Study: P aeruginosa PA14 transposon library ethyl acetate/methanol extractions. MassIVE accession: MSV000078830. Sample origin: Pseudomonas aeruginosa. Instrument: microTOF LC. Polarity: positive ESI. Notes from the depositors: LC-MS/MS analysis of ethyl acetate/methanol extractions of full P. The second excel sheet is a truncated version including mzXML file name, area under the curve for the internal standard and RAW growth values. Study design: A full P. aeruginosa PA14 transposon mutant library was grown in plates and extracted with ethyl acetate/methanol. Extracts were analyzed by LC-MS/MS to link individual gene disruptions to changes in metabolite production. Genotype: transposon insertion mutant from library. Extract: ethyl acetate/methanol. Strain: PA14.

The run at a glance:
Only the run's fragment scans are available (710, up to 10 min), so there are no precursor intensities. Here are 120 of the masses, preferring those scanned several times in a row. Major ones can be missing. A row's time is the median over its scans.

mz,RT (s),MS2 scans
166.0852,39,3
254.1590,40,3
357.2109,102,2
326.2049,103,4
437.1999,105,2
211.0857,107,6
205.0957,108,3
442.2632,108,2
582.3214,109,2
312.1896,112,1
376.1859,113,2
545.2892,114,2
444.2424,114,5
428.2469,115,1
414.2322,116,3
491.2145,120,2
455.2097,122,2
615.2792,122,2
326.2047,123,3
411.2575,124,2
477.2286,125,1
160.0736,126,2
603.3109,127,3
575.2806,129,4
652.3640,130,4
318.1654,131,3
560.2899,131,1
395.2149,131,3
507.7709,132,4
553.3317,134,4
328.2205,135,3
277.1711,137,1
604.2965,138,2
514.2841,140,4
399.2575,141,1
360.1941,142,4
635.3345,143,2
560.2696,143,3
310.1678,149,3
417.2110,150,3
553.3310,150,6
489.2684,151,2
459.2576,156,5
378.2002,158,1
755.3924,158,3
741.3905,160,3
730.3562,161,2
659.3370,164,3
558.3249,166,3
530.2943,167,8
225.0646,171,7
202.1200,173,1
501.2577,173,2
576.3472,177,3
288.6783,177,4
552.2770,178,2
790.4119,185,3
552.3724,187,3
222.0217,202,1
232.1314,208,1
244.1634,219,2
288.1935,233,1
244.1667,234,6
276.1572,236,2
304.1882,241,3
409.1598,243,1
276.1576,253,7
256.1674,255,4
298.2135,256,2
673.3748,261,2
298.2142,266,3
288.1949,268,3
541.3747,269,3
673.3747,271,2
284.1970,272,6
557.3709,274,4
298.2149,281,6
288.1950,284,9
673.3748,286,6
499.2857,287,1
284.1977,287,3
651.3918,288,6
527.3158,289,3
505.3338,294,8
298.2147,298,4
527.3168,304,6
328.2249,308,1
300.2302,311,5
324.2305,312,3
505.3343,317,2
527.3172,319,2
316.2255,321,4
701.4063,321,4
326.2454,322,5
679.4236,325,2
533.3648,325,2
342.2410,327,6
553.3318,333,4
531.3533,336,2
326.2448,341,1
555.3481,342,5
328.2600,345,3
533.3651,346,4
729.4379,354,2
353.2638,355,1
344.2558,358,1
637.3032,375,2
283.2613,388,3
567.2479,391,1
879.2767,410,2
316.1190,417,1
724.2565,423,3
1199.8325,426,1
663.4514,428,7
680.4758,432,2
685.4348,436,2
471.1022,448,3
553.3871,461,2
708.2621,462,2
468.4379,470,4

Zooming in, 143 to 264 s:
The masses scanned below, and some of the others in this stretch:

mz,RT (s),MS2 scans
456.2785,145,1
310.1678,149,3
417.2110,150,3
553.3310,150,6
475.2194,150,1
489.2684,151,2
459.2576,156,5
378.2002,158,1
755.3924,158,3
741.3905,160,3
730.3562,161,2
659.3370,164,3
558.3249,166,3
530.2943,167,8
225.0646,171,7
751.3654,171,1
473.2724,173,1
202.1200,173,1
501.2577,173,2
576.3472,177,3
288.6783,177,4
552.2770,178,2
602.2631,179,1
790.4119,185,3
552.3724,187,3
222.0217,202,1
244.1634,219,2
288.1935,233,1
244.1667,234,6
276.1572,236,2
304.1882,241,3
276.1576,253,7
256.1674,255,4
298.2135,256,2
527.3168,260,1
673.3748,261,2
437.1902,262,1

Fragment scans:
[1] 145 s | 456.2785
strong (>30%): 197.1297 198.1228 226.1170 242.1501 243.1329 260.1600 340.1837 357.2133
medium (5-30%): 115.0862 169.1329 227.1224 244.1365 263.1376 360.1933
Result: Ion C21H38N5O6+, likely [M+H]+ of C21H37N5O6; structure open. This scan alone may not settle the call.
Candidates for C21H37N5O6 [M+H]+, with the chance of each: 12% CC(C)CC(NC(=O)C(CCC(N)=O)NC(=O)C1CCCN1C(=O)C(N)C(C)C)C(=O)O (in silico); 4% CCC(C)C(NC(=O)C(CCC(N)=O)NC(=O)C1CCCN1C(=O)C(N)C(C)C)C(=O)O (in silico); 84% not listed

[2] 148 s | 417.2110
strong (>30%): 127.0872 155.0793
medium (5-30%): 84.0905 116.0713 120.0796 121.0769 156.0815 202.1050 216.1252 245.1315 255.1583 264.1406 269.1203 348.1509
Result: Ion C21H29N4O5+, likely [M+H]+ of C21H28N4O5; structure open. This scan alone may not settle the call.
Candidates for C21H28N4O5 [M+H]+, with the chance of each: 7% NC(Cc1ccccc1)C(=O)N1CCCC1C(=O)NCC(=O)N1CCCC1C(=O)O; 3% O=C(CNC(=O)C1CCCN1)NC(Cc1ccccc1)C(=O)N1CCCC1C(=O)O (in silico); 3% NCC(=O)N1CCCC1C(=O)NC(Cc1ccccc1)C(=O)N1CCCC1C(=O)O (in silico); 87% not listed

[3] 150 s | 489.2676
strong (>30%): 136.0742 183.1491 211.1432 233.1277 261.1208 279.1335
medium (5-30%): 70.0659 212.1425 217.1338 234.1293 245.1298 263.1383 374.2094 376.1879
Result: Fragment formulas: 233.1277 C13H17N2O2+, 211.1432 C11H19N2O2+. Tentatively CC(C)CC(N)C(=O)N1CCCC1C(=O)NC(Cc1ccc(O)cc1)C(=O)N1CCCC1C(=O)O or a related isomer (C25H36N4O6, [M+H]+).
Candidates for C25H36N4O6 [M+H]+, with the chance of each: 38% CC(C)CC(N)C(=O)N1CCCC1C(=O)NC(Cc1ccc(O)cc1)C(=O)N1CCCC1C(=O)O; 6% CCC(C)C(N)C(=O)N1CCCC1C(=O)NC(Cc1ccc(O)cc1)C(=O)N1CCCC1C(=O)O (in silico); 56% not listed

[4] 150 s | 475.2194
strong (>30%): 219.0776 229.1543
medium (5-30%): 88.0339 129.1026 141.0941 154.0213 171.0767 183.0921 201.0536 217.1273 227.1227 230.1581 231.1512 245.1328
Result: Ion C20H35N4O7S+, likely [M+H]+ of C20H34N4O7S; structure open. This scan alone may not settle the call.

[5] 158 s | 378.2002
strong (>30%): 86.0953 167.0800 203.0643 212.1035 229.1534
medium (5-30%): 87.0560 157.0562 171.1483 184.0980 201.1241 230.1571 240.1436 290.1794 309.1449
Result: Best ion formula, uncertain: C19H28N3O5+. This scan alone may not settle the call.

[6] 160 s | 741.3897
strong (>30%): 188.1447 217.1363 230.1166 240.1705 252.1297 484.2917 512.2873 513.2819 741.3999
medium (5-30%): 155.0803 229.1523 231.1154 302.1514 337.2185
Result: Ion C36H53N8O9+, likely [M+H]+ of C36H52N8O9; structure open.
Candidates for C36H52N8O9 [M+H]+, with the chance of each: 43% CCC(C)C(NC(=O)C1CCCN1C(=O)CNC(=O)C1CCCN1C(=O)C(N)Cc1ccccc1)C(=O)N1CCCC1C(=O)NC(CC(N)=O)C(=O)O; 57% not listed

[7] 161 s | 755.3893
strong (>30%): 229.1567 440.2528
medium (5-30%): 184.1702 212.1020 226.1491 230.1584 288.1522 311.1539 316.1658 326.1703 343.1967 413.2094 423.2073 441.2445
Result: Ion C33H55N8O12+, likely [M+H]+ of C33H54N8O12; structure open. This scan alone may not settle the call.

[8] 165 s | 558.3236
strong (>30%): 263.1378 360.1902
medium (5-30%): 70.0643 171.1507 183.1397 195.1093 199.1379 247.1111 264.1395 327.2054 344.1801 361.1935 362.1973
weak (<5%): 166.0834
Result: Assigned product ions: 344.1801 C15H26N3O6+, 247.1111 C18H15O+, 195.1093 C5H15N4O4+, 183.1397 C11H19O2+, 171.1507 C9H19N2O+, 70.0643 C4H8N+. Likely CC(C)C(N)C(=O)NC(C(=O)N1CCCC1C(=O)N1CCCC1C(=O)NC(Cc1ccccc1)C(=O)O)C(C)C or a close isomer (C29H43N5O6, [M+H]+).

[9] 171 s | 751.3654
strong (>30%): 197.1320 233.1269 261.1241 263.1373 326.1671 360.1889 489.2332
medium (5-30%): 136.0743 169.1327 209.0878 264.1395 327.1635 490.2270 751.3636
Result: Tentatively CC(C)C(NC(=O)C1CCCN1C(=O)C(N)Cc1ccc(O)cc1)C(=O)NC(CCC(=O)O)C(=O)N1CCCC1C(=O)NC(Cc1ccccc1)C(=O)O or a related isomer (C38H50N6O10, [M+H]+). This scan alone may not settle the call.

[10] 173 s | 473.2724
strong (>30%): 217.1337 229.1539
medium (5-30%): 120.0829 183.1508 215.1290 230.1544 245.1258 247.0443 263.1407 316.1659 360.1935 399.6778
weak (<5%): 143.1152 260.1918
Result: Ion C25H37N4O5+, likely [M+H]+ of C25H36N4O5; structure open. This scan alone may not settle the call.
Candidates for C25H36N4O5 [M+H]+, with the chance of each: 14% CCC(C)C(NC(=O)C1CCCN1C(=O)C(Cc1ccccc1)NC(=O)C1CCCN1)C(=O)O (in silico); 86% not listed

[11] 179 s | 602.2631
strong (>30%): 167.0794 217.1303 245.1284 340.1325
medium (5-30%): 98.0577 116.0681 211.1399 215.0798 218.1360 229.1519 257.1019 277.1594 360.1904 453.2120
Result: Ion C29H40N5O7S+, likely [M+H]+ of C29H39N5O7S; structure open. This scan alone may not settle the call.
Candidates for C29H39N5O7S [M+H]+, with the chance of each: 18% CSCCC(NC(=O)C1CCC(=O)N1)C(=O)N1CCCC1C(=O)NC(Cc1ccccc1)C(=O)N1CCCC1C(=O)O (in silico); 82% not listed

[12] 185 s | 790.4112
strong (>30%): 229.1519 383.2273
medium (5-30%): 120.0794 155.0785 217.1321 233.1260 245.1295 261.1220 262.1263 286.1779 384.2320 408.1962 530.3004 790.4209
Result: Likely CCC(C)C(NC(=O)C1CCCN1C(=O)CNC(=O)C1CCCN1C(=O)C(Cc1ccccc1)NC(=O)C1CCCN1C(=O)C(N)Cc1ccc(O)cc1)C(=O)O or a close isomer (C41H55N7O9, [M+H]+).

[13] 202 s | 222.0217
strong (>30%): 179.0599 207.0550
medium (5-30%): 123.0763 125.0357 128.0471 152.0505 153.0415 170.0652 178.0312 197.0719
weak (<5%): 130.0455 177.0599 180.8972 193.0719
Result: Best ion formula, uncertain: C10H8NO3S+. This scan alone may not settle the call. Some main peaks are unassigned, so the spectrum may be mixed.

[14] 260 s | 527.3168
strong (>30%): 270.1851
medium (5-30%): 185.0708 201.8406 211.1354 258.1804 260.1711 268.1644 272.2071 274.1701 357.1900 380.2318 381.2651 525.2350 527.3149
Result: Tentatively Rha-C10-C10, CCCCCCCC(CC(=O)O)OC(=O)CC(CCCCCCC)OC1OC(C)C(O)C(O)C1O or a related isomer (C26H48O9, [M+Na]+).

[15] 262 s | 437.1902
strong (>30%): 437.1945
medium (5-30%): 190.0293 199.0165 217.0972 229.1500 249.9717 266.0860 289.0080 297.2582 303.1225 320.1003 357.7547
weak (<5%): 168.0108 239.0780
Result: Best ion formula, uncertain: C24H30NaO6+. This ion alone may not settle the call.

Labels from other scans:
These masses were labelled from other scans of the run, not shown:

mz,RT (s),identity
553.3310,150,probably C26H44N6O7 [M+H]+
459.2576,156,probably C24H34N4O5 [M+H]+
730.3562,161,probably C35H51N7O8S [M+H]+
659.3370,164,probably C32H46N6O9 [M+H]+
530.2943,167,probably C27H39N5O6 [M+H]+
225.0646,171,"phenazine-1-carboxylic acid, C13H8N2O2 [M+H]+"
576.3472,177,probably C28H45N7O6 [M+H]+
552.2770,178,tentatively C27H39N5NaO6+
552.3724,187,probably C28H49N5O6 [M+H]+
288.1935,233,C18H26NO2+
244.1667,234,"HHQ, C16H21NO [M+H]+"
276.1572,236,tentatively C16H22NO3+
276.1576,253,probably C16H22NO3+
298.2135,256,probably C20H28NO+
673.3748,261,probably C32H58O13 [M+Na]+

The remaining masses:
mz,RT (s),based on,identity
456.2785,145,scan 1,probably C21H37N5O6 [M+H]+
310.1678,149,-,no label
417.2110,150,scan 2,probably C21H28N4O5 [M+H]+
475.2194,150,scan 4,probably C20H34N4O7S [M+H]+
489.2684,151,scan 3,"tentatively CC(C)CC(N)C(=O)N1CCCC1C(=O)NC(Cc1ccc(O)cc1)C(=O)N1CCCC1C(=O)O or an isomer, C25H36N4O6 [M+H]+"
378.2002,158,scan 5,tentatively C19H28N3O5+
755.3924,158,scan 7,probably C33H54N8O12 [M+H]+
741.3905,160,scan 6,probably C36H52N8O9 [M+H]+
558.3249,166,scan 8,"likely CC(C)C(N)C(=O)NC(C(=O)N1CCCC1C(=O)N1CCCC1C(=O)NC(Cc1ccccc1)C(=O)O)C(C)C or an isomer, C29H43N5O6 [M+H]+"
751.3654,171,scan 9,"tentatively CC(C)C(NC(=O)C1CCCN1C(=O)C(N)Cc1ccc(O)cc1)C(=O)NC(CCC(=O)O)C(=O)N1CCCC1C(=O)NC(Cc1ccccc1)C(=O)O or an isomer, C38H50N6O10 [M+H]+"
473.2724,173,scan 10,probably C25H36N4O5 [M+H]+
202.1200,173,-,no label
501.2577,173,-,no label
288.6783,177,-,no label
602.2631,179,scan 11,probably C29H39N5O7S [M+H]+
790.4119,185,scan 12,"likely CCC(C)C(NC(=O)C1CCCN1C(=O)CNC(=O)C1CCCN1C(=O)C(Cc1ccccc1)NC(=O)C1CCCN1C(=O)C(N)Cc1ccc(O)cc1)C(=O)O or an isomer, C41H55N7O9 [M+H]+"
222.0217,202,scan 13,tentatively C10H8NO3S+ (the spectrum may be mixed)
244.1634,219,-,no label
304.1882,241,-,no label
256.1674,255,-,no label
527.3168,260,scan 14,"tentatively Rha-C10-C10 or an isomer, C26H48O9 [M+Na]+"
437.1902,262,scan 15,tentatively C24H30NaO6+